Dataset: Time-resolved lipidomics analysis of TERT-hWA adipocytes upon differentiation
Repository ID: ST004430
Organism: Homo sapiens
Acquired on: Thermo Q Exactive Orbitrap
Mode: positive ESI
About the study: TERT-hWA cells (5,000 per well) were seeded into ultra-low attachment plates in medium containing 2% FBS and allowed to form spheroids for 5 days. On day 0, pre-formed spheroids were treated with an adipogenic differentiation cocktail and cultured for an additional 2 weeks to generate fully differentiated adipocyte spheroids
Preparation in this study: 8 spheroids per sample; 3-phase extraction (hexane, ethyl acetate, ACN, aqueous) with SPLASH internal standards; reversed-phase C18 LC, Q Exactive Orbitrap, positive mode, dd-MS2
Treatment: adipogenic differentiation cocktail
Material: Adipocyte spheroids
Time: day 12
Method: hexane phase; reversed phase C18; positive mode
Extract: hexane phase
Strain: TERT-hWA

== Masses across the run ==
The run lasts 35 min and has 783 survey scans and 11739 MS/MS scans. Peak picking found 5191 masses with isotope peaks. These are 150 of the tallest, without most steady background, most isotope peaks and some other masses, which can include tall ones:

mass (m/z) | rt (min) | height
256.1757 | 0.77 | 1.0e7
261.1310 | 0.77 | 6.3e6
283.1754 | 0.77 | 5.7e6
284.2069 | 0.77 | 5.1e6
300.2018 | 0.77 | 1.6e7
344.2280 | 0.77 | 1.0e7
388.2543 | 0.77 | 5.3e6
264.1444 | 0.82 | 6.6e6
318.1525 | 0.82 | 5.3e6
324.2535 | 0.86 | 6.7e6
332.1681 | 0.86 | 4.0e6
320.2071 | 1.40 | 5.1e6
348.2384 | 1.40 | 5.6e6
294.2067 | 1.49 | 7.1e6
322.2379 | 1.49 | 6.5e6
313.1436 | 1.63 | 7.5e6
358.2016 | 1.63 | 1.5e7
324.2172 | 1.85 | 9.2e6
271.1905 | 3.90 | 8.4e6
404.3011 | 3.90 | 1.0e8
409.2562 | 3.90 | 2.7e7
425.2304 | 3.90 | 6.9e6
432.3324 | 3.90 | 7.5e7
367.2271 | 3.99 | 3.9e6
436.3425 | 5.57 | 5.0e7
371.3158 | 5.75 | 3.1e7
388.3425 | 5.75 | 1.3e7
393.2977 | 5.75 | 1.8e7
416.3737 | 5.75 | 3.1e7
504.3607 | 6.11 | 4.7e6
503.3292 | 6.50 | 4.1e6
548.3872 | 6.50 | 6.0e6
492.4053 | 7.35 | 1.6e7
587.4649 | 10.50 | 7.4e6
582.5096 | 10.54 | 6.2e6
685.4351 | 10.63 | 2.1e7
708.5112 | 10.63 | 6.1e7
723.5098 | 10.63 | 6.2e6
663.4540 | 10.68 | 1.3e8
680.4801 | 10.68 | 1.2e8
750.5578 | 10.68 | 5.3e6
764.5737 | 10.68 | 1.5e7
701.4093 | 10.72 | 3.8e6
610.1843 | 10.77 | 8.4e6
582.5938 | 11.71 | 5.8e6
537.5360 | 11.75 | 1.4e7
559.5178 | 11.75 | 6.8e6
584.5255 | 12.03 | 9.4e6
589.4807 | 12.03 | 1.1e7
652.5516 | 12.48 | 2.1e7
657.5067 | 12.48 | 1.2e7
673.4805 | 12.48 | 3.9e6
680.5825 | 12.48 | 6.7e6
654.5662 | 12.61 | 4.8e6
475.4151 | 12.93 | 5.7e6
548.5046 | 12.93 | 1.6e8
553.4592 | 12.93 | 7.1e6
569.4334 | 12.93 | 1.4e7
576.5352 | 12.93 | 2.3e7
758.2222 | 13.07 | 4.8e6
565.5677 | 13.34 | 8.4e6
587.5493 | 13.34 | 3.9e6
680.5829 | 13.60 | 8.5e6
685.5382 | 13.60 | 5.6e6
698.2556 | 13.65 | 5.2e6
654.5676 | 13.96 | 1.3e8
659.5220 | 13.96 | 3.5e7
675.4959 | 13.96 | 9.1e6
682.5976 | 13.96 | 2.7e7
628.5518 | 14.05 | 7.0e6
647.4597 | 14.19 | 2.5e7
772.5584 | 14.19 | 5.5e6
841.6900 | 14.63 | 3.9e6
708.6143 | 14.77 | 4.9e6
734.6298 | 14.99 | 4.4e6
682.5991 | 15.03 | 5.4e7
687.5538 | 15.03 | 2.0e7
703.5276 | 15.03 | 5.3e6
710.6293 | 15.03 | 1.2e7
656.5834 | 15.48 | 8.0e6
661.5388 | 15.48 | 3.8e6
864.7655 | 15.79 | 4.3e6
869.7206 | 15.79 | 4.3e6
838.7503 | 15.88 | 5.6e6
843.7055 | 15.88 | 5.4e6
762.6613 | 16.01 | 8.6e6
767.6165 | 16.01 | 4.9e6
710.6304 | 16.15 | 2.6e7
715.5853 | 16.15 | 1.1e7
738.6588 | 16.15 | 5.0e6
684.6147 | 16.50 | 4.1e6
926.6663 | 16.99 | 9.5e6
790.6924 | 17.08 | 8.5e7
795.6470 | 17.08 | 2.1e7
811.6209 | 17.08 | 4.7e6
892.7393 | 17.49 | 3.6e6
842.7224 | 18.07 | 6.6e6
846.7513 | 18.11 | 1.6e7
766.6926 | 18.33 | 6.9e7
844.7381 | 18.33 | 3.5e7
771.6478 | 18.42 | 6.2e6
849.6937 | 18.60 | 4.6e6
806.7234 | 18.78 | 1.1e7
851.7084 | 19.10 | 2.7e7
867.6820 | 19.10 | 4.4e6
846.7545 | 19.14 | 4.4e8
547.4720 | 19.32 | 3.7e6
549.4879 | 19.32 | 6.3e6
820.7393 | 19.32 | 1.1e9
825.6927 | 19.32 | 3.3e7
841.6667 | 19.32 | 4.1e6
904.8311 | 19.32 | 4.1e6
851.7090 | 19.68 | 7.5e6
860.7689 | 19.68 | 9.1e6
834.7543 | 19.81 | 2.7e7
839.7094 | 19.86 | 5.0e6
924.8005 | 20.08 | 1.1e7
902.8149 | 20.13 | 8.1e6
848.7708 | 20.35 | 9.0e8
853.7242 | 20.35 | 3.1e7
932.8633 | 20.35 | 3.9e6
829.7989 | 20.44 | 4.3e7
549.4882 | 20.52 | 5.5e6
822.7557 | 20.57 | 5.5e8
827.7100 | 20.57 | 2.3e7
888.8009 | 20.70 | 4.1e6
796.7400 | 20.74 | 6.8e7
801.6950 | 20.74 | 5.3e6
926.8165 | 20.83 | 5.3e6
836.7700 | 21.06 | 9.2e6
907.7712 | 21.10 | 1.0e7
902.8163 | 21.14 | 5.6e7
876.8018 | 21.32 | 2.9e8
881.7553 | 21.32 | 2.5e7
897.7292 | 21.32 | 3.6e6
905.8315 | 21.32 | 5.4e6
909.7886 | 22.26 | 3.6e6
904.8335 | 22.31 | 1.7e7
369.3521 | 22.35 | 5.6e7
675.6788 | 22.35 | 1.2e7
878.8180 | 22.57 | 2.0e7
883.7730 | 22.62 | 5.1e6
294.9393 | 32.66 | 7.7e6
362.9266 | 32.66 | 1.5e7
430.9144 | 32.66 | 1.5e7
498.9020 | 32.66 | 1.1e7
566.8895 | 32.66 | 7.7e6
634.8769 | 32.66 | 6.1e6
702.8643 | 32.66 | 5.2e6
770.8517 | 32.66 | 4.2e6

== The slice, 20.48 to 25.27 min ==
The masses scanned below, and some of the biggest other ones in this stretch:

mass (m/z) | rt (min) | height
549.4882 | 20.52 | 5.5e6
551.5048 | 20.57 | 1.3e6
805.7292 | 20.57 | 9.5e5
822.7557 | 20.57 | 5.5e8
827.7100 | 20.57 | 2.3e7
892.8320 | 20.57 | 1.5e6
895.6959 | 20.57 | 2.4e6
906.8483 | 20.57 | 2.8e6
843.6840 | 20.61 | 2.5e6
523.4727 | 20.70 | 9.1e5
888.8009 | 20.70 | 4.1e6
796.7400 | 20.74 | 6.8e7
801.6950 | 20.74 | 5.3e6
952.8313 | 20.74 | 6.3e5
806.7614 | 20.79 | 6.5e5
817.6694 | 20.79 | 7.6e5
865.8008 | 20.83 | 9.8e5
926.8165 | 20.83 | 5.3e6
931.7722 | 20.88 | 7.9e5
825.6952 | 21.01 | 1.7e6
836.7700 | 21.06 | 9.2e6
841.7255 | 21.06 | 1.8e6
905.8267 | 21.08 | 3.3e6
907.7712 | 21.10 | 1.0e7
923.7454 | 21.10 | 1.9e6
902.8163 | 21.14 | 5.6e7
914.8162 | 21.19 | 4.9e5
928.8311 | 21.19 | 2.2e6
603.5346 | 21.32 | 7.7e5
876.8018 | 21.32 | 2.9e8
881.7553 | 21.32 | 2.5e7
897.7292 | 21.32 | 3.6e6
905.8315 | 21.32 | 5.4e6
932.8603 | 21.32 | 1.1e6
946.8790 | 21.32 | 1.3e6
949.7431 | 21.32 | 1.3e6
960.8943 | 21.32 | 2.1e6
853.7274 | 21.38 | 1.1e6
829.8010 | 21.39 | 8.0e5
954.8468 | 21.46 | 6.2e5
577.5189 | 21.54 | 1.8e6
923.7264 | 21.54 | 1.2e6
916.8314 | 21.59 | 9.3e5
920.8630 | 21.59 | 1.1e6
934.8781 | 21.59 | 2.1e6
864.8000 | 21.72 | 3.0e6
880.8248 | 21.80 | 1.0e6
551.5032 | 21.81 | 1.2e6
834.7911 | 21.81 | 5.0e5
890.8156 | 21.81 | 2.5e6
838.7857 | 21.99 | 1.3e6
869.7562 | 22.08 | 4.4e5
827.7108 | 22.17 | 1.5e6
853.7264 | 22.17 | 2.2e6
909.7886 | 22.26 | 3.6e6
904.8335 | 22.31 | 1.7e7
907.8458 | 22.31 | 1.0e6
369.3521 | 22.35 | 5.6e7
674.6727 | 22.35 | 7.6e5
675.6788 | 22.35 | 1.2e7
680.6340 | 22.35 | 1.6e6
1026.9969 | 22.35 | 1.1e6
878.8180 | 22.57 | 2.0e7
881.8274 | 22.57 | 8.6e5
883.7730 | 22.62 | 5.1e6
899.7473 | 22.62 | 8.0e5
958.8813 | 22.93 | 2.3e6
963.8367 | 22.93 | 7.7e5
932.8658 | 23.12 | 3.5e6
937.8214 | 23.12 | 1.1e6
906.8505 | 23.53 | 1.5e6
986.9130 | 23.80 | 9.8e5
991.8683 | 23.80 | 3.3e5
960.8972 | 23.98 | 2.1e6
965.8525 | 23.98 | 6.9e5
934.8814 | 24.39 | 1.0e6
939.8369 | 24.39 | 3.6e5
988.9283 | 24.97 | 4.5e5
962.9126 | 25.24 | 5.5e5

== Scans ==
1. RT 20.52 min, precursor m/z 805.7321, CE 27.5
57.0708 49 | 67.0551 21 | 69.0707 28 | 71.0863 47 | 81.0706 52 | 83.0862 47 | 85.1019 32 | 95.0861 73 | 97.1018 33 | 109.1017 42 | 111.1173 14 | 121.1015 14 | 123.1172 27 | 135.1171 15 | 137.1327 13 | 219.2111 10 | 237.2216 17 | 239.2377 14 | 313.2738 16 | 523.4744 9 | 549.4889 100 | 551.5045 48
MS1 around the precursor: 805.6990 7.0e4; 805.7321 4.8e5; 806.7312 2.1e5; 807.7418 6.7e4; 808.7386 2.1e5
Tentative composition C51H97O6+.
Annotated peaks: 57.0708 = C4H9+ | 67.0551 = C5H7+ | 69.0707 = C5H9+ | 71.0863 = C5H11+ | 81.0706 = C6H9+ | 83.0862 = C6H11+ | 85.1019 = C6H13+ | 95.0861 = C7H11+ | 97.1018 = C7H13+ | 109.1017 = C8H13+ | 111.1173 = C8H15+ | 121.1015 = C9H13+ | 123.1172 = C9H15+ | 135.1171 = C10H15+ | 137.1327 = C10H17+ | 219.2111 = C16H27+ | 237.2216 = C16H29O+ | 239.2377 = C16H31O+ | 313.2738 = C19H37O3+ | 523.4744 = C33H63O4+ | 549.4889 = C35H65O4+ | 551.5045 = C35H67O4+

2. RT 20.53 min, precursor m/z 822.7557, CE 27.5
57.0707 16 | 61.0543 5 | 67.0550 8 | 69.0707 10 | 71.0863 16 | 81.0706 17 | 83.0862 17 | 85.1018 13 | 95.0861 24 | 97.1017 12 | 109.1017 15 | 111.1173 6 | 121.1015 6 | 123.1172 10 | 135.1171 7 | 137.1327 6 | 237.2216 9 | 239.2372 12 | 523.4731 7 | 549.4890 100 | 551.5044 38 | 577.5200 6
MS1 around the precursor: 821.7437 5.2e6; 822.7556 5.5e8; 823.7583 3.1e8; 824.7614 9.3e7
Elutes with scan 1, and together they fit one molecule, C51H96O6, as [M+H]+ there and [M+NH4]+ here. triacylglycerol; TG 48:1; C51H96O6; [M+NH4]+. Sum composition; the individual chains are not resolved.
Annotated peaks: 57.0707 = C4H9+ | 67.0550 = C5H7+ | 69.0707 = C5H9+ | 71.0863 = C5H11+ | 81.0706 = C6H9+ | 83.0862 = C6H11+ | 85.1018 = C6H13+ | 95.0861 = C7H11+ | 97.1017 = C7H13+ | 109.1017 = C8H13+ | 111.1173 = C8H15+ | 121.1015 = C9H13+ | 123.1172 = C9H15+ | 135.1171 = C10H15+ | 137.1327 = C10H17+ | 237.2216 = C16H29O+ | 239.2372 = C16H31O+ | 523.4731 = C33H63O4+ | 549.4890 = C35H65O4+ | 551.5044 = C35H67O4+ | 577.5200 = C37H69O4+

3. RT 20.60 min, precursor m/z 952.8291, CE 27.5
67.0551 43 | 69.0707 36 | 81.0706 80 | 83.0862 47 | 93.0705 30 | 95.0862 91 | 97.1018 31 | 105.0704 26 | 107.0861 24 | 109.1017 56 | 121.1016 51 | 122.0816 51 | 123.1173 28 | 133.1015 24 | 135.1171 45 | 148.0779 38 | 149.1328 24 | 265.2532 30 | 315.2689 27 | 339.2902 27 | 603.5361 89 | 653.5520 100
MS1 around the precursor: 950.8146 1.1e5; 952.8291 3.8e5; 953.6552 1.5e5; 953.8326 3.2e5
Composition C61H110NO6+; not identified further. Estimated probability 1.00.
Annotated peaks: 67.0551 = C5H7+ | 69.0707 = C5H9+ | 81.0706 = C6H9+ | 83.0862 = C6H11+ | 93.0705 = C7H9+ | 95.0862 = C7H11+ | 97.1018 = C7H13+ | 105.0704 = C8H9+ | 107.0861 = C8H11+ | 109.1017 = C8H13+ | 121.1016 = C9H13+ | 123.1173 = C9H15+ | 133.1015 = C10H13+ | 135.1171 = C10H15+ | 149.1328 = C11H17+ | 265.2532 = C18H33O+ | 315.2689 = C22H35O+ | 339.2902 = C21H39O3+ | 603.5361 = C39H71O4+ | 653.5520 = C43H73O4+

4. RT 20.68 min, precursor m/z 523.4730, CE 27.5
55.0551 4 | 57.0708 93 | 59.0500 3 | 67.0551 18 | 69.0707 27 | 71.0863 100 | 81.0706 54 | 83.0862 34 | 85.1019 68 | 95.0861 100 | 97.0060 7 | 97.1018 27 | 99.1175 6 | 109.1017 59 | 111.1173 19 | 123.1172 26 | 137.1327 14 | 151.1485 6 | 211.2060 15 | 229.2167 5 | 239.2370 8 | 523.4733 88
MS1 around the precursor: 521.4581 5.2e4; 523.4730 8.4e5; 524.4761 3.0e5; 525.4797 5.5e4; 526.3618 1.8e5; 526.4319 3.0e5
Composition C33H63O4+; not identified further. Estimated probability 1.00. Likely class: Glycerolipids.
Annotated peaks: 55.0551 = C4H7+ | 57.0708 = C4H9+ | 67.0551 = C5H7+ | 69.0707 = C5H9+ | 71.0863 = C5H11+ | 81.0706 = C6H9+ | 83.0862 = C6H11+ | 85.1019 = C6H13+ | 95.0861 = C7H11+ | 97.1018 = C7H13+ | 99.1175 = C7H15+ | 109.1017 = C8H13+ | 111.1173 = C8H15+ | 123.1172 = C9H15+ | 137.1327 = C10H17+ | 151.1485 = C11H19+ | 211.2060 = C14H27O+ | 229.2167 = C14H29O2+ | 239.2370 = C16H31O+ | 523.4733 = C33H63O4+ (precursor)

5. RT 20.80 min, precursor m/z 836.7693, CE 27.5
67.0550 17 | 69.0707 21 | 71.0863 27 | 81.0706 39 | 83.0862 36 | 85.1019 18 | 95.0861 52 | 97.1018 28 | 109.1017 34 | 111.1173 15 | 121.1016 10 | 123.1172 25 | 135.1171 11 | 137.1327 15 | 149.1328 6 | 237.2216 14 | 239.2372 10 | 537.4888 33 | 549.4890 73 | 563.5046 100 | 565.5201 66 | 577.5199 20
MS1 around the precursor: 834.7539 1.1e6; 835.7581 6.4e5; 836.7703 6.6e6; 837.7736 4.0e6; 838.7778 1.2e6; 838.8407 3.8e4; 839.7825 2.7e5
[M+NH4]+ of TG 49:1, C52H98O6 (rule-based lipid annotation).
Annotated peaks: 67.0550 = C5H7+ | 69.0707 = C5H9+ | 71.0863 = C5H11+ | 81.0706 = C6H9+ | 83.0862 = C6H11+ | 85.1019 = C6H13+ | 95.0861 = C7H11+ | 97.1018 = C7H13+ | 109.1017 = C8H13+ | 111.1173 = C8H15+ | 121.1016 = C9H13+ | 123.1172 = C9H15+ | 135.1171 = C10H15+ | 137.1327 = C10H17+ | 149.1328 = C11H17+ | 237.2216 = C16H29O+ | 239.2372 = C16H31O+ | 537.4888 = C34H65O4+ | 549.4890 = C35H65O4+ | 563.5046 = C36H67O4+ | 565.5201 = C36H69O4+ | 577.5199 = C37H69O4+

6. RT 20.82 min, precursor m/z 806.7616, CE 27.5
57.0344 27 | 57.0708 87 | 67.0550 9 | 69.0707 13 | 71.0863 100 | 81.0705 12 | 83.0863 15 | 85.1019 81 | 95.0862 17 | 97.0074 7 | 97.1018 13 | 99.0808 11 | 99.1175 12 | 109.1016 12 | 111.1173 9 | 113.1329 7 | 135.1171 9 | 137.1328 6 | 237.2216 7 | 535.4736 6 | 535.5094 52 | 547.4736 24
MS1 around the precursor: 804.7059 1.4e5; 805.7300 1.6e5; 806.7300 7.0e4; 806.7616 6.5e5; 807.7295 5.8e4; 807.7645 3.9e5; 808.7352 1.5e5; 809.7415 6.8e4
Likely formula C51H96O5 ([M+NH4]+, ion C51H100NO5+). Estimated probability 0.92.
Annotated peaks: 57.0344 = C3H5O+ | 57.0708 = C4H9+ | 67.0550 = C5H7+ | 69.0707 = C5H9+ | 71.0863 = C5H11+ | 81.0705 = C6H9+ | 83.0863 = C6H11+ | 85.1019 = C6H13+ | 95.0862 = C7H11+ | 97.1018 = C7H13+ | 99.0808 = C6H11O+ | 99.1175 = C7H15+ | 109.1016 = C8H13+ | 111.1173 = C8H15+ | 113.1329 = C8H17+ | 135.1171 = C10H15+ | 137.1328 = C10H17+ | 237.2216 = C16H29O+ | 535.4736 = C34H63O4+ | 535.5094 = C35H67O3+

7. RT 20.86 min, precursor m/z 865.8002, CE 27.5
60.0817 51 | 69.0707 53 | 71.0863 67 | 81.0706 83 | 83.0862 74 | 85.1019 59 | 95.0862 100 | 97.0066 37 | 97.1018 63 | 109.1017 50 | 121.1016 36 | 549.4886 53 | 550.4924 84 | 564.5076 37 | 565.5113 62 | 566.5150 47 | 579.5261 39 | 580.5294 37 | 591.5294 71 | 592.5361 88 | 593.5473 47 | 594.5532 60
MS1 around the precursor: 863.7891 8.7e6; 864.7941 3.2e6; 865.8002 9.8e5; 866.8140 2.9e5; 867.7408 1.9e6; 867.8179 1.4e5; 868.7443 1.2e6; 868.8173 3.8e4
Composition C53H105N2O6+; not identified further. This ion alone may not settle the call. Estimated probability 0.94.
Annotated peaks: 60.0817 = C3H10N+ | 69.0707 = C5H9+ | 71.0863 = C5H11+ | 81.0706 = C6H9+ | 83.0862 = C6H11+ | 85.1019 = C6H13+ | 95.0862 = C7H11+ | 97.1018 = C7H13+ | 109.1017 = C8H13+ | 121.1016 = C9H13+ | 566.5150 = C35H68NO4+

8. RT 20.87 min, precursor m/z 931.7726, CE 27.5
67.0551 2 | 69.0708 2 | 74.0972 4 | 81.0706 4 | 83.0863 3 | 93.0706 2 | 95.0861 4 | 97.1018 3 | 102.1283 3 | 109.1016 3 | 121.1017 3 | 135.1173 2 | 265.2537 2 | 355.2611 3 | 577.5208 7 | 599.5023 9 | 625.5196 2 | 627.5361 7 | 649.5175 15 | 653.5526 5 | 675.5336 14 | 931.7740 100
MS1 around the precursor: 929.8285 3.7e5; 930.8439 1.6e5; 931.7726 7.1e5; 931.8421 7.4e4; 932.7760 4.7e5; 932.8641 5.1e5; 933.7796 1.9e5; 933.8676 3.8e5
Likely formula C59H104O6 ([M+Na]+, ion C59H104NaO6+). Estimated probability 0.95.
Annotated peaks: 67.0551 = C5H7+ | 69.0708 = C5H9+ | 81.0706 = C6H9+ | 83.0863 = C6H11+ | 93.0706 = C7H9+ | 95.0861 = C7H11+ | 97.1018 = C7H13+ | 109.1016 = C8H13+ | 121.1017 = C9H13+ | 135.1173 = C10H15+ | 265.2537 = C18H33O+ | 355.2611 = C22H36NaO2+ | 599.5023 = C37H68NaO4+ | 649.5175 = C41H70NaO4+ | 675.5336 = C43H72NaO4+ | 931.7740 = C59H104NaO6+ (precursor)

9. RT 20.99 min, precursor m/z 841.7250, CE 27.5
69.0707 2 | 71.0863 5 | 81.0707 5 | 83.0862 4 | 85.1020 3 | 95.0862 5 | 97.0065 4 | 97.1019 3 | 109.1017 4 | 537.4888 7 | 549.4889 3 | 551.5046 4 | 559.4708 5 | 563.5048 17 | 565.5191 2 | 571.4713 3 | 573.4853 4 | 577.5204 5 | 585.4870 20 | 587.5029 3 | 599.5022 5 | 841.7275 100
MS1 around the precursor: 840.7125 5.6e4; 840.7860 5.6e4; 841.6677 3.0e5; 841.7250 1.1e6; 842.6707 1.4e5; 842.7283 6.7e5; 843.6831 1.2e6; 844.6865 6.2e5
Appears at about the same time as scan 5, and the two masses fit one molecule, C52H98O6, as [M+NH4]+ there and [M+Na]+ here. So this ion is probably C52H98NaO6+.
Annotated peaks: 69.0707 = C5H9+ | 71.0863 = C5H11+ | 81.0707 = C6H9+ | 83.0862 = C6H11+ | 85.1020 = C6H13+ | 95.0862 = C7H11+ | 97.1019 = C7H13+ | 109.1017 = C8H13+ | 559.4708 = C34H64NaO4+ | 571.4713 = C35H64NaO4+ | 573.4853 = C35H66NaO4+ | 585.4870 = C36H66NaO4+ | 587.5029 = C36H68NaO4+ | 599.5022 = C37H68NaO4+ | 841.7275 = C52H98NaO6+ (precursor)

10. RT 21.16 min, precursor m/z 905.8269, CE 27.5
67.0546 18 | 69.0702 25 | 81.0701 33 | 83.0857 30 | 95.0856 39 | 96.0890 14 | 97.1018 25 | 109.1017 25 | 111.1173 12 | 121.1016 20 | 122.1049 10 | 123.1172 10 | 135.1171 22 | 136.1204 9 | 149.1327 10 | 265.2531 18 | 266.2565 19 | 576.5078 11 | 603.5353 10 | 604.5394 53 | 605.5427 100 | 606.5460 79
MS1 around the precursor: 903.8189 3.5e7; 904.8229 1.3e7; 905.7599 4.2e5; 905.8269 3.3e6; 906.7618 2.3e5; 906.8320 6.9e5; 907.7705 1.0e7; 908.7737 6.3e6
Composition C56H109N2O6+; not identified further. This ion alone may not settle the call. Estimated probability 0.91.
Annotated peaks: 67.0546 = C5H7+ | 69.0702 = C5H9+ | 81.0701 = C6H9+ | 83.0857 = C6H11+ | 95.0856 = C7H11+ | 97.1018 = C7H13+ | 109.1017 = C8H13+ | 111.1173 = C8H15+ | 121.1016 = C9H13+ | 123.1172 = C9H15+ | 135.1171 = C10H15+ | 149.1327 = C11H17+ | 265.2531 = C18H33O+ | 605.5427 = C38H71NO4+• | 606.5460 = C38H72NO4+

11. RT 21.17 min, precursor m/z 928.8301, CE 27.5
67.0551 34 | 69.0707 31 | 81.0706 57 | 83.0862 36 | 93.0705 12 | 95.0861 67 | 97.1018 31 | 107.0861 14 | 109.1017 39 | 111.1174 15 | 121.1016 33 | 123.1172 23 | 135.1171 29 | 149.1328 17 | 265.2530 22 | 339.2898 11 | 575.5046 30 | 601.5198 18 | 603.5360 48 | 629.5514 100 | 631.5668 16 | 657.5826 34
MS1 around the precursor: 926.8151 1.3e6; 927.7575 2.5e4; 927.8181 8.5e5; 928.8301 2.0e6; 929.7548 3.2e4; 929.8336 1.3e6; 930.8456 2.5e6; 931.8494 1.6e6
Tentative composition C59H108NO6+.

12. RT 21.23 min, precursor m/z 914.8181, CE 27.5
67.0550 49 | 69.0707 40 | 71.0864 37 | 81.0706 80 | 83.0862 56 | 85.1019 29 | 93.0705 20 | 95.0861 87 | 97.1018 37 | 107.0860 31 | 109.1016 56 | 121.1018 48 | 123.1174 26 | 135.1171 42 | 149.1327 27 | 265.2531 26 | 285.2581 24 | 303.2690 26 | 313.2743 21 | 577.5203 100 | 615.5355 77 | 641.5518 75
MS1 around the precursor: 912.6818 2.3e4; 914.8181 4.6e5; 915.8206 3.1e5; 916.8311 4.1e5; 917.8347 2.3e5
Lipid: TG 55:4 (C58H104O6, [M+NH4]+).
Annotated peaks: 67.0550 = C5H7+ | 69.0707 = C5H9+ | 71.0864 = C5H11+ | 81.0706 = C6H9+ | 83.0862 = C6H11+ | 85.1019 = C6H13+ | 93.0705 = C7H9+ | 95.0861 = C7H11+ | 97.1018 = C7H13+ | 107.0860 = C8H11+ | 109.1016 = C8H13+ | 121.1018 = C9H13+ | 123.1174 = C9H15+ | 135.1171 = C10H15+ | 149.1327 = C11H17+ | 265.2531 = C18H33O+ | 285.2581 = C21H33+ | 303.2690 = C21H35O+ | 313.2743 = C19H37O3+ | 577.5203 = C37H69O4+ | 615.5355 = C40H71O4+ | 641.5518 = C42H73O4+

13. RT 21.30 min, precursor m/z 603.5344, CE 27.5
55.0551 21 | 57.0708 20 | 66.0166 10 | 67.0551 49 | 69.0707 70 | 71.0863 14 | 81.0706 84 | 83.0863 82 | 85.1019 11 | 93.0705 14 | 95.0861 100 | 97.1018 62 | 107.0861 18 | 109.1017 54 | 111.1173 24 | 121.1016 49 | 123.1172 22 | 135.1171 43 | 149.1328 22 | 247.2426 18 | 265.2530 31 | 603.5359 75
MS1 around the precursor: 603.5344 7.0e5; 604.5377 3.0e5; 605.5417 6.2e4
Composition C39H71O4+; not identified further. Estimated probability 1.00.
Annotated peaks: 55.0551 = C4H7+ | 57.0708 = C4H9+ | 67.0551 = C5H7+ | 69.0707 = C5H9+ | 71.0863 = C5H11+ | 81.0706 = C6H9+ | 83.0863 = C6H11+ | 85.1019 = C6H13+ | 93.0705 = C7H9+ | 95.0861 = C7H11+ | 97.1018 = C7H13+ | 107.0861 = C8H11+ | 109.1017 = C8H13+ | 111.1173 = C8H15+ | 121.1016 = C9H13+ | 123.1172 = C9H15+ | 135.1171 = C10H15+ | 149.1328 = C11H17+ | 247.2426 = C18H31+ | 265.2530 = C18H33O+ | 603.5359 = C39H71O4+ (precursor)

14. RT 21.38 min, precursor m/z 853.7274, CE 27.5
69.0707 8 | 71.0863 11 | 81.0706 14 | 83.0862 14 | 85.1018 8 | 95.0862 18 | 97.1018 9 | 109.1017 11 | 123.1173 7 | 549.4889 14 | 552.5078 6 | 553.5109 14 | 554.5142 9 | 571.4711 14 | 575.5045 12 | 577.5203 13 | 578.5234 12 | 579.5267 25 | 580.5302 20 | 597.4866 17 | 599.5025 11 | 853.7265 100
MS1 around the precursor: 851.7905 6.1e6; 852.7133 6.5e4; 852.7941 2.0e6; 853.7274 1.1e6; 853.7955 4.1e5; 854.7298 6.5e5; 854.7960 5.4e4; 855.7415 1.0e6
Composition C53H98NaO6+; not identified further. Estimated probability 0.94. Likely class: Glycerolipids. A better scan would help confirm this.
Annotated peaks: 69.0707 = C5H9+ | 71.0863 = C5H11+ | 81.0706 = C6H9+ | 83.0862 = C6H11+ | 85.1018 = C6H13+ | 95.0862 = C7H11+ | 97.1018 = C7H13+ | 109.1017 = C8H13+ | 123.1173 = C9H15+ | 571.4711 = C35H64NaO4+ | 597.4866 = C37H66NaO4+ | 599.5025 = C37H68NaO4+ | 853.7265 = C53H98NaO6+ (precursor)

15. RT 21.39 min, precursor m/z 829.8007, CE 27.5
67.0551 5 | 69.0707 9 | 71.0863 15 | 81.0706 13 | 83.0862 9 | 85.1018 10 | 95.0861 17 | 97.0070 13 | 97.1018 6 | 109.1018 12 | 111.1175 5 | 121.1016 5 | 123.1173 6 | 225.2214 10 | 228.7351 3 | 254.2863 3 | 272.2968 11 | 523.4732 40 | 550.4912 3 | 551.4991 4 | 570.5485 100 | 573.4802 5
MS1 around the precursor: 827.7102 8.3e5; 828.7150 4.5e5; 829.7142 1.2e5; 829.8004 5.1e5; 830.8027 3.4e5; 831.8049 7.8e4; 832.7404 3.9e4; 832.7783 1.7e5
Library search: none. No confident formula. By mass alone: 123.1173 C9H15+, 109.1018 C8H13+, 97.1018 C7H13+, 95.0861 C7H11+, 85.1018 C6H13+, 83.0862 C6H11+, 81.0706 C6H9+, 71.0863 C5H11+, 69.0707 C5H9+, 67.0551 C5H7+.

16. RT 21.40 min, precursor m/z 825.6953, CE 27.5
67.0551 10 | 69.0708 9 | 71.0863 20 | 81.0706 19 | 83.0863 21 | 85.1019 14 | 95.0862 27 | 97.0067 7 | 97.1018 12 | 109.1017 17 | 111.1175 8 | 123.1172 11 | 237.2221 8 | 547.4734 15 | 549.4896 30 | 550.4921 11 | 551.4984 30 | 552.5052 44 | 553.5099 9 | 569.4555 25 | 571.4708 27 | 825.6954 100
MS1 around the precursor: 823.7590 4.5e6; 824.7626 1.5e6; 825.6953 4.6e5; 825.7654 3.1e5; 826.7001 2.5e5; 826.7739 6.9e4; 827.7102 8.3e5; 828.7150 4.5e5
Composition C51H94NaO6+; not identified further. Estimated probability 0.93.
Annotated peaks: 67.0551 = C5H7+ | 69.0708 = C5H9+ | 71.0863 = C5H11+ | 81.0706 = C6H9+ | 83.0863 = C6H11+ | 85.1019 = C6H13+ | 95.0862 = C7H11+ | 97.1018 = C7H13+ | 109.1017 = C8H13+ | 111.1175 = C8H15+ | 123.1172 = C9H15+ | 237.2221 = C16H29O+ | 569.4555 = C35H62NaO4+ | 571.4708 = C35H64NaO4+ | 825.6954 = C51H94NaO6+ (precursor)

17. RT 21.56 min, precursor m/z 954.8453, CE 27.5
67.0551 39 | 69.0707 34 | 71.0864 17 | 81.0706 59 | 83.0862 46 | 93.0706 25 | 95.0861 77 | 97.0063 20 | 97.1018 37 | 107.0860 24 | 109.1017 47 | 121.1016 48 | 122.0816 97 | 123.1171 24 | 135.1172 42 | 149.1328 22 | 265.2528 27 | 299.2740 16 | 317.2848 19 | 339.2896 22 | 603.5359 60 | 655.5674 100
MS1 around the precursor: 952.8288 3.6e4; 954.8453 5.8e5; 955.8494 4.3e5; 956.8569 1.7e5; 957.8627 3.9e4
Composition C61H112NO6+; not identified further. Estimated probability 1.00.
Annotated peaks: 67.0551 = C5H7+ | 69.0707 = C5H9+ | 71.0864 = C5H11+ | 81.0706 = C6H9+ | 83.0862 = C6H11+ | 93.0706 = C7H9+ | 95.0861 = C7H11+ | 97.1018 = C7H13+ | 107.0860 = C8H11+ | 109.1017 = C8H13+ | 121.1016 = C9H13+ | 123.1171 = C9H15+ | 135.1172 = C10H15+ | 149.1328 = C11H17+ | 265.2528 = C18H33O+ | 299.2740 = C22H35+ | 317.2848 = C22H37O+ | 339.2896 = C21H39O3+ | 603.5359 = C39H71O4+ | 655.5674 = C43H75O4+

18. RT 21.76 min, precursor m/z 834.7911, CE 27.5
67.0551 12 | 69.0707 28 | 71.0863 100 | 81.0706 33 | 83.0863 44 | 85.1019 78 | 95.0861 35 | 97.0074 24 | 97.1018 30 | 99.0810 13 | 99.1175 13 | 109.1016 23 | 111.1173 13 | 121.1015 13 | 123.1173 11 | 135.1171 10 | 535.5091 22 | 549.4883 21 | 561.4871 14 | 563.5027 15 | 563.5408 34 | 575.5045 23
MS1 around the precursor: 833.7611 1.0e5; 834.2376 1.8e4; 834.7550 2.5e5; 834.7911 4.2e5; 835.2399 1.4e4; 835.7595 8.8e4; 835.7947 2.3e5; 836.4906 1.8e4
Likely formula C53H100O5 ([M+NH4]+, ion C53H104NO5+). Estimated probability 0.97.
Annotated peaks: 67.0551 = C5H7+ | 69.0707 = C5H9+ | 71.0863 = C5H11+ | 81.0706 = C6H9+ | 83.0863 = C6H11+ | 85.1019 = C6H13+ | 95.0861 = C7H11+ | 97.1018 = C7H13+ | 99.0810 = C6H11O+ | 99.1175 = C7H15+ | 109.1016 = C8H13+ | 111.1173 = C8H15+ | 121.1015 = C9H13+ | 123.1173 = C9H15+ | 135.1171 = C10H15+ | 535.5091 = C35H67O3+ | 549.4883 = C35H65O4+ | 563.5408 = C37H71O3+

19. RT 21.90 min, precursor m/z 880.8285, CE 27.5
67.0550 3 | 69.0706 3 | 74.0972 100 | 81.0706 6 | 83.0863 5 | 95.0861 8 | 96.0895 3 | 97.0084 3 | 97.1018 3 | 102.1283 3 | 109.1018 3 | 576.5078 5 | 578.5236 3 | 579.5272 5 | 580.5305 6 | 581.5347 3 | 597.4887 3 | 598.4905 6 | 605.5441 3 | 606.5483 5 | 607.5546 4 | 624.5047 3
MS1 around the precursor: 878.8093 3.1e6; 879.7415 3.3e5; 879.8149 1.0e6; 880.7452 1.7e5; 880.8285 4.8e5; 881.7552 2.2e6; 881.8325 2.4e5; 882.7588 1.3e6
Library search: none. No confident formula. By mass alone: 95.0861 C7H11+, 83.0863 C6H11+, 81.0706 C6H9+, 74.0972 C4H12N+.

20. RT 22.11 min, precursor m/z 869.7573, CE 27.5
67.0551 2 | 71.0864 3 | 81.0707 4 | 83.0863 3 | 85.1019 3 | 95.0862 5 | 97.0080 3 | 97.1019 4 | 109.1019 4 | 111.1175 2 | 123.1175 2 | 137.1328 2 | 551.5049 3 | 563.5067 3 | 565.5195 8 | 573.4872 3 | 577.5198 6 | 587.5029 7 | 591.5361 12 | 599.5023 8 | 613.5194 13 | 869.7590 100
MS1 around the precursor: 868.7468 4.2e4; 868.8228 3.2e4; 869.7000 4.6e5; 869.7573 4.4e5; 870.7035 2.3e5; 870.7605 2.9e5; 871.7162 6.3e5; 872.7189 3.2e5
Likely formula C54H102O6 ([M+Na]+, ion C54H102NaO6+). Estimated probability 0.93.
Annotated peaks: 67.0551 = C5H7+ | 71.0864 = C5H11+ | 81.0707 = C6H9+ | 83.0863 = C6H11+ | 85.1019 = C6H13+ | 95.0862 = C7H11+ | 97.1019 = C7H13+ | 109.1019 = C8H13+ | 111.1175 = C8H15+ | 123.1175 = C9H15+ | 137.1328 = C10H17+ | 563.5067 = C36H67O4+ | 573.4872 = C35H66NaO4+ | 587.5029 = C36H68NaO4+ | 599.5023 = C37H68NaO4+ | 613.5194 = C38H70NaO4+ | 869.7590 = C54H102NaO6+ (precursor)

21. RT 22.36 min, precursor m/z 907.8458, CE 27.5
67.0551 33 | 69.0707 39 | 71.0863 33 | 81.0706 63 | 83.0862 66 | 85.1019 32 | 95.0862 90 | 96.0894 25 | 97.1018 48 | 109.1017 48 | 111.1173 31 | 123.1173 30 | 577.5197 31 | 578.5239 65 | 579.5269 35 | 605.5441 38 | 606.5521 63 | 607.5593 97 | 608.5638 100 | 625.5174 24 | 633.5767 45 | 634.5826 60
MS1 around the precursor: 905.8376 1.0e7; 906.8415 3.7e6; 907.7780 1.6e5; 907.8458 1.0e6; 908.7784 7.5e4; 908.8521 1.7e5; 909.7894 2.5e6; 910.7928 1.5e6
Composition C56H111N2O6+; not identified further. This ion alone may not settle the call. Estimated probability 0.98.
Annotated peaks: 67.0551 = C5H7+ | 69.0707 = C5H9+ | 71.0863 = C5H11+ | 81.0706 = C6H9+ | 83.0862 = C6H11+ | 85.1019 = C6H13+ | 95.0862 = C7H11+ | 97.1018 = C7H13+ | 109.1017 = C8H13+ | 111.1173 = C8H15+ | 123.1173 = C9H15+ | 608.5638 = C38H74NO4+ | 625.5174 = C36H69N2O6+ | 634.5826 = C40H76NO4+

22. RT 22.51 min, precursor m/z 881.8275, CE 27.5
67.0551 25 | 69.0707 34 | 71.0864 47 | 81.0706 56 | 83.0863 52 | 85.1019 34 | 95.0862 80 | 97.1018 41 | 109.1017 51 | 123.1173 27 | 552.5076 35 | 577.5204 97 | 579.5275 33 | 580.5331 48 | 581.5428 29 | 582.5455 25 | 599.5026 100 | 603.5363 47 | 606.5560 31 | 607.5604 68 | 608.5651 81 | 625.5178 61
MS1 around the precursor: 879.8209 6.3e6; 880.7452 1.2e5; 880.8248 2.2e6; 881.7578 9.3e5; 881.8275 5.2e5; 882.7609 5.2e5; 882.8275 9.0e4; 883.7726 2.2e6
Composition C54H109N2O6+; not identified further. This ion alone may not settle the call. Estimated probability 0.96.
Annotated peaks: 67.0551 = C5H7+ | 69.0707 = C5H9+ | 71.0864 = C5H11+ | 81.0706 = C6H9+ | 83.0863 = C6H11+ | 85.1019 = C6H13+ | 95.0862 = C7H11+ | 97.1018 = C7H13+ | 109.1017 = C8H13+ | 123.1173 = C9H15+ | 577.5204 = C32H69N2O6+ | 580.5331 = C36H70NO4+ | 582.5455 = C36H72NO4+ | 599.5026 = C34H67N2O6+ | 603.5363 = C34H71N2O6+ | 608.5651 = C38H74NO4+

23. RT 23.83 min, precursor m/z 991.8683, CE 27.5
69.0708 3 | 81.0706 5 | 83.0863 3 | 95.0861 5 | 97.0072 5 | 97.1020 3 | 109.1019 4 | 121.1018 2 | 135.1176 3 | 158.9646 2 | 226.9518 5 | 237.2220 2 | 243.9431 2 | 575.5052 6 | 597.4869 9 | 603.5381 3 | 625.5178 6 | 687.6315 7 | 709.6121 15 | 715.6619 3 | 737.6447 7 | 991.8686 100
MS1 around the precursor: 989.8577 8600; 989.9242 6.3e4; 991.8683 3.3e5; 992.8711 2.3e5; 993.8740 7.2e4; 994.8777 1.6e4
Tentative composition C63H116NaO6+.
Annotated peaks: 69.0708 = C5H9+ | 81.0706 = C6H9+ | 83.0863 = C6H11+ | 95.0861 = C7H11+ | 97.1020 = C7H13+ | 109.1019 = C8H13+ | 121.1018 = C9H13+ | 135.1176 = C10H15+ | 237.2220 = C16H29O+ | 597.4869 = C37H66NaO4+ | 603.5381 = C39H71O4+ | 625.5178 = C39H70NaO4+ | 709.6121 = C45H82NaO4+ | 991.8686 = C63H116NaO6+ (precursor)

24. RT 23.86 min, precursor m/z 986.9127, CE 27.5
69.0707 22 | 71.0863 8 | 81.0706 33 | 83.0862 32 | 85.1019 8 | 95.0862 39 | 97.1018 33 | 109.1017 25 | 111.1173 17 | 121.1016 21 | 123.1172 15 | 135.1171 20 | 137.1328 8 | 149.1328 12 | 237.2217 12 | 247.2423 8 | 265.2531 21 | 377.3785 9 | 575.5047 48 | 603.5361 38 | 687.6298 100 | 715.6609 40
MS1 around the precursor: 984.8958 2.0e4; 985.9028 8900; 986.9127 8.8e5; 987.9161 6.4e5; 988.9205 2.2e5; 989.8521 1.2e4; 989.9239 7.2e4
Lipid: TG 60:3 (C63H116O6, [M+NH4]+).
Annotated peaks: 69.0707 = C5H9+ | 71.0863 = C5H11+ | 81.0706 = C6H9+ | 83.0862 = C6H11+ | 85.1019 = C6H13+ | 95.0862 = C7H11+ | 97.1018 = C7H13+ | 109.1017 = C8H13+ | 111.1173 = C8H15+ | 121.1016 = C9H13+ | 123.1172 = C9H15+ | 135.1171 = C10H15+ | 137.1328 = C10H17+ | 149.1328 = C11H17+ | 237.2217 = C16H29O+ | 247.2423 = C18H31+ | 265.2531 = C18H33O+ | 377.3785 = C26H49O+ | 575.5047 = C37H67O4+ | 603.5361 = C39H71O4+ | 687.6298 = C45H83O4+ | 715.6609 = C47H87O4+

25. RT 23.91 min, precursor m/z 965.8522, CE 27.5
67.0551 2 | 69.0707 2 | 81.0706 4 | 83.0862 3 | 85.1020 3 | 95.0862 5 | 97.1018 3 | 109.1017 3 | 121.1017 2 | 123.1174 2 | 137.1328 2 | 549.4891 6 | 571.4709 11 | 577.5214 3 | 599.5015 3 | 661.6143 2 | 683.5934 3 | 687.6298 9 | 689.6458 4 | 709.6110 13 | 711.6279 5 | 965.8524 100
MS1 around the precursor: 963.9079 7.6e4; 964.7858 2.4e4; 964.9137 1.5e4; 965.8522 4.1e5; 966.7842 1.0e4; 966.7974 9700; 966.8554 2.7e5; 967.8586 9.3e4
Likely formula C61H114O6 ([M+Na]+, ion C61H114NaO6+). Estimated probability 0.96.
Annotated peaks: 67.0551 = C5H7+ | 69.0707 = C5H9+ | 81.0706 = C6H9+ | 83.0862 = C6H11+ | 85.1020 = C6H13+ | 95.0862 = C7H11+ | 97.1018 = C7H13+ | 109.1017 = C8H13+ | 121.1017 = C9H13+ | 123.1174 = C9H15+ | 137.1328 = C10H17+ | 571.4709 = C35H64NaO4+ | 599.5015 = C37H68NaO4+ | 709.6110 = C45H82NaO4+ | 711.6279 = C45H84NaO4+ | 965.8524 = C61H114NaO6+ (precursor)

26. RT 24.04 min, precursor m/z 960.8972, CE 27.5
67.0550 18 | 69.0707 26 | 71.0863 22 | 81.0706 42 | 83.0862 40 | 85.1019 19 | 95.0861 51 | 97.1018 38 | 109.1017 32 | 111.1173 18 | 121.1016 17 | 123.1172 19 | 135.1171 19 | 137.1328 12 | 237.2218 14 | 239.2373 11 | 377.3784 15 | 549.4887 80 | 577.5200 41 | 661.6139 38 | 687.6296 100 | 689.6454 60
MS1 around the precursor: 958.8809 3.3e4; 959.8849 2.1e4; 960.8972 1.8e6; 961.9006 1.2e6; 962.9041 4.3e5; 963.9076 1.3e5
Comes out with scan 25, and together they fit one molecule, C61H114O6, as [M+Na]+ there and [M+NH4]+ here. [M+NH4]+ of TG 58:2, C61H114O6 (rule-based lipid annotation). Only the total of carbons and double bonds is known.
Annotated peaks: 67.0550 = C5H7+ | 69.0707 = C5H9+ | 71.0863 = C5H11+ | 81.0706 = C6H9+ | 83.0862 = C6H11+ | 85.1019 = C6H13+ | 95.0861 = C7H11+ | 97.1018 = C7H13+ | 109.1017 = C8H13+ | 111.1173 = C8H15+ | 121.1016 = C9H13+ | 123.1172 = C9H15+ | 135.1171 = C10H15+ | 137.1328 = C10H17+ | 237.2218 = C16H29O+ | 239.2373 = C16H31O+ | 377.3784 = C26H49O+ | 549.4887 = C35H65O4+ | 577.5200 = C37H69O4+ | 661.6139 = C43H81O4+ | 687.6296 = C45H83O4+ | 689.6454 = C45H85O4+

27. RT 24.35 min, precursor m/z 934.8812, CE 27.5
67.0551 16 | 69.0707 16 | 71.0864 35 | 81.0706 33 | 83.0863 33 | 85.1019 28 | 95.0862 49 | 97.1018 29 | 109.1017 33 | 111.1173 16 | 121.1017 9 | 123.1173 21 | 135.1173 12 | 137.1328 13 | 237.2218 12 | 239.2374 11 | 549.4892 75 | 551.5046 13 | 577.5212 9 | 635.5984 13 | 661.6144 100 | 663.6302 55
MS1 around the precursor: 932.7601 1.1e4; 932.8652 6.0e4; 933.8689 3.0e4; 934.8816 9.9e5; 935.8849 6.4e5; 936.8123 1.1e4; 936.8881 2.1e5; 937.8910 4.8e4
Lipid: TG 56:1 (C59H112O6, [M+NH4]+). Only the total of carbons and double bonds is known.
Annotated peaks: 67.0551 = C5H7+ | 69.0707 = C5H9+ | 71.0864 = C5H11+ | 81.0706 = C6H9+ | 83.0863 = C6H11+ | 85.1019 = C6H13+ | 95.0862 = C7H11+ | 97.1018 = C7H13+ | 109.1017 = C8H13+ | 111.1173 = C8H15+ | 121.1017 = C9H13+ | 123.1173 = C9H15+ | 135.1173 = C10H15+ | 137.1328 = C10H17+ | 237.2218 = C16H29O+ | 239.2374 = C16H31O+ | 549.4892 = C35H65O4+ | 551.5046 = C35H67O4+ | 577.5212 = C37H69O4+ | 635.5984 = C41H79O4+ | 661.6144 = C43H81O4+ | 663.6302 = C43H83O4+

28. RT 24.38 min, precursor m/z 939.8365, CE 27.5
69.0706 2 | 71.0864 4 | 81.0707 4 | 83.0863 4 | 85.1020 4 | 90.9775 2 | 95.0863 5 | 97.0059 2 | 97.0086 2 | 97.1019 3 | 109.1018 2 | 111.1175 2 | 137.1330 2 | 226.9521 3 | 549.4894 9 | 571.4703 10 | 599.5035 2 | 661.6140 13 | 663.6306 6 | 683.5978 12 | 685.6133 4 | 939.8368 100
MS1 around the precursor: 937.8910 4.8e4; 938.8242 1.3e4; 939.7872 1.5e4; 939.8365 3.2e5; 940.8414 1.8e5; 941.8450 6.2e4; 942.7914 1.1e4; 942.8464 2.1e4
Appears at about the same time as scan 27, and together they fit one molecule, C59H112O6, as [M+NH4]+ there and [M+Na]+ here. The ion is then C59H112NaO6+.
Annotated peaks: 69.0706 = C5H9+ | 71.0864 = C5H11+ | 81.0707 = C6H9+ | 83.0863 = C6H11+ | 85.1020 = C6H13+ | 95.0863 = C7H11+ | 97.1019 = C7H13+ | 109.1018 = C8H13+ | 111.1175 = C8H15+ | 137.1330 = C10H17+ | 571.4703 = C35H64NaO4+ | 599.5035 = C37H68NaO4+ | 683.5978 = C43H80NaO4+ | 939.8368 = C59H112NaO6+ (precursor)

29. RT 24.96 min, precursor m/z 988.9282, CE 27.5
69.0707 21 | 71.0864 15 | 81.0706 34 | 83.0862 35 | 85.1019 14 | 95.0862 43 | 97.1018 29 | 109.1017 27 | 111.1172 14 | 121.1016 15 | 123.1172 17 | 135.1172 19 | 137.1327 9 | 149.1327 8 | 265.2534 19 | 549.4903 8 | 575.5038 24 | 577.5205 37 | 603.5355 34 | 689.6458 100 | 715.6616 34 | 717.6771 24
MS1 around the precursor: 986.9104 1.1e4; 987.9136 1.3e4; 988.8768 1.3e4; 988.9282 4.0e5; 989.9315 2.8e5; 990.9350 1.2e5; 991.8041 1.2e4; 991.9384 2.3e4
[M+NH4]+ of TG 60:2, C63H118O6 (rule-based lipid annotation). Only the total of carbons and double bonds is known.
Annotated peaks: 69.0707 = C5H9+ | 71.0864 = C5H11+ | 81.0706 = C6H9+ | 83.0862 = C6H11+ | 85.1019 = C6H13+ | 95.0862 = C7H11+ | 97.1018 = C7H13+ | 109.1017 = C8H13+ | 111.1172 = C8H15+ | 121.1016 = C9H13+ | 123.1172 = C9H15+ | 135.1172 = C10H15+ | 137.1327 = C10H17+ | 149.1327 = C11H17+ | 265.2534 = C18H33O+ | 549.4903 = C35H65O4+ | 575.5038 = C37H67O4+ | 577.5205 = C37H69O4+ | 603.5355 = C39H71O4+ | 689.6458 = C45H85O4+ | 715.6616 = C47H87O4+ | 717.6771 = C47H89O4+

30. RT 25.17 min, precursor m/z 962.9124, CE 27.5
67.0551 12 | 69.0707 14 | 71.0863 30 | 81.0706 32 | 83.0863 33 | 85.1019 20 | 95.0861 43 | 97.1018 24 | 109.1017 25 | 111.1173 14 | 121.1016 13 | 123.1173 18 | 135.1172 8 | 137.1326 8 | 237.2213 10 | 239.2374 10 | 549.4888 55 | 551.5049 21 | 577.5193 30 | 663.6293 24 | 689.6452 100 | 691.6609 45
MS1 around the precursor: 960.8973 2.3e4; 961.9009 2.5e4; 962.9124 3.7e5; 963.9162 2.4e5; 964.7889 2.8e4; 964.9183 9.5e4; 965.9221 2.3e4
Lipid: TG 58:1 (C61H116O6, [M+NH4]+).
Annotated peaks: 67.0551 = C5H7+ | 69.0707 = C5H9+ | 71.0863 = C5H11+ | 81.0706 = C6H9+ | 83.0863 = C6H11+ | 85.1019 = C6H13+ | 95.0861 = C7H11+ | 97.1018 = C7H13+ | 109.1017 = C8H13+ | 111.1173 = C8H15+ | 121.1016 = C9H13+ | 123.1173 = C9H15+ | 135.1172 = C10H15+ | 137.1326 = C10H17+ | 237.2213 = C16H29O+ | 239.2374 = C16H31O+ | 549.4888 = C35H65O4+ | 551.5049 = C35H67O4+ | 577.5193 = C37H69O4+ | 663.6293 = C43H83O4+ | 689.6452 = C45H85O4+ | 691.6609 = C45H87O4+

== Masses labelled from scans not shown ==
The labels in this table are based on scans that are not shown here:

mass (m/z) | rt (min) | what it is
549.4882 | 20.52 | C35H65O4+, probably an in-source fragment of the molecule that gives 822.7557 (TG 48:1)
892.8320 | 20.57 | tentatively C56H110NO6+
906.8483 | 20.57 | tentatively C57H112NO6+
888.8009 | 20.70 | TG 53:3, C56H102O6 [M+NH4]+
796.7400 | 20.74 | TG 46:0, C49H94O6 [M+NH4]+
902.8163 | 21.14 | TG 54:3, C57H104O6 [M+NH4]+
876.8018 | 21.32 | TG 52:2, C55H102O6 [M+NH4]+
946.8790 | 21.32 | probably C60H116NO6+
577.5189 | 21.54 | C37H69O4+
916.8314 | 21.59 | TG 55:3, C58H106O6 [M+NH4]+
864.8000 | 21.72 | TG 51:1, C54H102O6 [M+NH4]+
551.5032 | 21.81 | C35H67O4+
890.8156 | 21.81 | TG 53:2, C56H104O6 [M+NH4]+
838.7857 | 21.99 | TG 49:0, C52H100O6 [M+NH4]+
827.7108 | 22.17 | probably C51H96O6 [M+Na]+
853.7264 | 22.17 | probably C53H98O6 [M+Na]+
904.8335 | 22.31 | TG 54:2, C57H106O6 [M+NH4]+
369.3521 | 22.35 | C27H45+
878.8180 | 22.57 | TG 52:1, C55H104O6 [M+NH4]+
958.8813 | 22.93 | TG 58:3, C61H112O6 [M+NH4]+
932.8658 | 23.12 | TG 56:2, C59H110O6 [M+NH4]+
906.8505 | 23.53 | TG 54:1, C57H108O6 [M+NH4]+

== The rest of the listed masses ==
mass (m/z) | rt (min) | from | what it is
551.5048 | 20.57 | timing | probably an in-source fragment of the molecule that gives 822.7557 (TG 48:1)
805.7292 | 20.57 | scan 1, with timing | probably [M+H]+ of the molecule that gives 822.7557 (TG 48:1)
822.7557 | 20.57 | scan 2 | TG 48:1, C51H96O6 [M+NH4]+
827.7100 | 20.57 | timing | probably [M+Na]+ of the molecule that gives 822.7557 (TG 48:1)
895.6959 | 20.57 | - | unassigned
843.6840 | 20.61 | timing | probably [M+K]+ of the molecule that gives 822.7557 (TG 48:1)
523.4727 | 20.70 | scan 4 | C33H63O4+
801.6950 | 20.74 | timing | probably [M+Na]+ of the molecule that gives 796.7400 (TG 46:0)
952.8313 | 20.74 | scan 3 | C61H110NO6+
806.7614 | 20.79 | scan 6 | probably C51H96O5 [M+NH4]+
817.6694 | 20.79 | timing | probably [M+K]+ of the molecule that gives 796.7400 (TG 46:0)
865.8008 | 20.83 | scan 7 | probably C53H105N2O6+
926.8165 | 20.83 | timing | probably [M+NH4]+ of the molecule that gives 931.7722 (C59H104O6)
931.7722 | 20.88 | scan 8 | probably C59H104O6 [M+Na]+
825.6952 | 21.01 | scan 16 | C51H94NaO6+
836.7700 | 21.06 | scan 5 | TG 49:1, C52H98O6 [M+NH4]+
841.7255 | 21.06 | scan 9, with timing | probably [M+Na]+ of the molecule that gives 836.7700 (TG 49:1)
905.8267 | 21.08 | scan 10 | probably C56H109N2O6+
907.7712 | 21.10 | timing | probably [M+Na]+ of the molecule that gives 902.8163 (TG 54:3)
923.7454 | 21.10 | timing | probably [M+K]+ of the molecule that gives 902.8163 (TG 54:3)
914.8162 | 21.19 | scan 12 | TG 55:4, C58H104O6 [M+NH4]+
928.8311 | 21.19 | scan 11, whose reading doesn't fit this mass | unassigned
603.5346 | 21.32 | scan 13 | C39H71O4+
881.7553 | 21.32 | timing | probably [M+Na]+ of the molecule that gives 876.8018 (TG 52:2)
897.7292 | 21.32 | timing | probably [M+K]+ of the molecule that gives 876.8018 (TG 52:2)
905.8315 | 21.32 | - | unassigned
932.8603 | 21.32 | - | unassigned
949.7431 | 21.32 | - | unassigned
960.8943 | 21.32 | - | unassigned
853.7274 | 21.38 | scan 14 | probably C53H98NaO6+
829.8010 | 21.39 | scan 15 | unassigned
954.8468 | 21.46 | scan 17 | C61H112NO6+
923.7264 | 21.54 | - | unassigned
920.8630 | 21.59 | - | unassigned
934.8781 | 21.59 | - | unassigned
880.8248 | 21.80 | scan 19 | unassigned
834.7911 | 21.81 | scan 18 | probably C53H100O5 [M+NH4]+
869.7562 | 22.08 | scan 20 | probably C54H102O6 [M+Na]+
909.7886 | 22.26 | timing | probably [M+Na]+ of the molecule that gives 904.8335 (TG 54:2)
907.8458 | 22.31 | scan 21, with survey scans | probably an isotope peak of 904.8335, and not the ion that its scan alone suggests
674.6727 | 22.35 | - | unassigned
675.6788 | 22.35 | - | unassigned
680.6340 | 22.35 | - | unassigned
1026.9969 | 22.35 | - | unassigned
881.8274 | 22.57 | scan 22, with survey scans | probably an isotope peak of 878.8180, and not the ion that its scan alone suggests
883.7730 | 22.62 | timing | probably [M+Na]+ of the molecule that gives 878.8180 (TG 52:1)
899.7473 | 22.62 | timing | probably [M+K]+ of the molecule that gives 878.8180 (TG 52:1)
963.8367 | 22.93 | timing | probably [M+Na]+ of the molecule that gives 958.8813 (TG 58:3)
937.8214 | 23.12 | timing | probably [M+Na]+ of the molecule that gives 932.8658 (TG 56:2)
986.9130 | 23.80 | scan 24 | TG 60:3, C63H116O6 [M+NH4]+
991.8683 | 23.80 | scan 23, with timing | probably [M+Na]+ of the molecule that gives 986.9130 (TG 60:3)
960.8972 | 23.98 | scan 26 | TG 58:2, C61H114O6 [M+NH4]+
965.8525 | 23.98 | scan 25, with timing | probably [M+Na]+ of the molecule that gives 960.8972 (TG 58:2)
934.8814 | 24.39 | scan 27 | TG 56:1, C59H112O6 [M+NH4]+
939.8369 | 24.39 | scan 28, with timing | probably [M+Na]+ of the molecule that gives 934.8814 (TG 56:1)
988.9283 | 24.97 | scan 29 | TG 60:2, C63H118O6 [M+NH4]+
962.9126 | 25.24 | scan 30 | TG 58:1, C61H116O6 [M+NH4]+

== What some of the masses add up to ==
- At 20.57 min, 6 masses probably come from one molecule, TG 48:1 (C51H96O6): 822.7557 [M+NH4]+, 805.7292 [M+H]+, 827.7100 [M+Na]+, 843.6840 [M+K]+, 549.4882 fragment and 551.5048 fragment.
- At 20.74 min, 3 masses probably come from one molecule, TG 46:0 (C49H94O6): 796.7400 [M+NH4]+, 801.6950 [M+Na]+ and 817.6694 [M+K]+.
- At 20.88 min, 2 masses probably come from one molecule, C59H104O6: 931.7722 [M+Na]+ and 926.8165 [M+NH4]+.
- At 21.06 min, 2 masses probably come from one molecule, TG 49:1 (C52H98O6): 836.7700 [M+NH4]+ and 841.7255 [M+Na]+.
- At 21.14 min, 3 masses probably come from one molecule, TG 54:3 (C57H104O6): 902.8163 [M+NH4]+, 907.7712 [M+Na]+ and 923.7454 [M+K]+.
- At 21.32 min, 3 masses probably come from one molecule, TG 52:2 (C55H102O6): 876.8018 [M+NH4]+, 881.7553 [M+Na]+ and 897.7292 [M+K]+.
- At 22.31 min, 2 masses probably come from one molecule, TG 54:2 (C57H106O6): 904.8335 [M+NH4]+ and 909.7886 [M+Na]+.
- At 22.57 min, 3 masses probably come from one molecule, TG 52:1 (C55H104O6): 878.8180 [M+NH4]+, 883.7730 [M+Na]+ and 899.7473 [M+K]+.
- At 22.93 min, 2 masses probably come from one molecule, TG 58:3 (C61H112O6): 958.8813 [M+NH4]+ and 963.8367 [M+Na]+.
- At 23.12 min, 2 masses probably come from one molecule, TG 56:2 (C59H110O6): 932.8658 [M+NH4]+ and 937.8214 [M+Na]+.
- At 23.80 min, 2 masses probably come from one molecule, TG 60:3 (C63H116O6): 986.9130 [M+NH4]+ and 991.8683 [M+Na]+.
- At 23.98 min, 2 masses probably come from one molecule, TG 58:2 (C61H114O6): 960.8972 [M+NH4]+ and 965.8525 [M+Na]+.
- At 24.39 min, 2 masses probably come from one molecule, TG 56:1 (C59H112O6): 934.8814 [M+NH4]+ and 939.8369 [M+Na]+.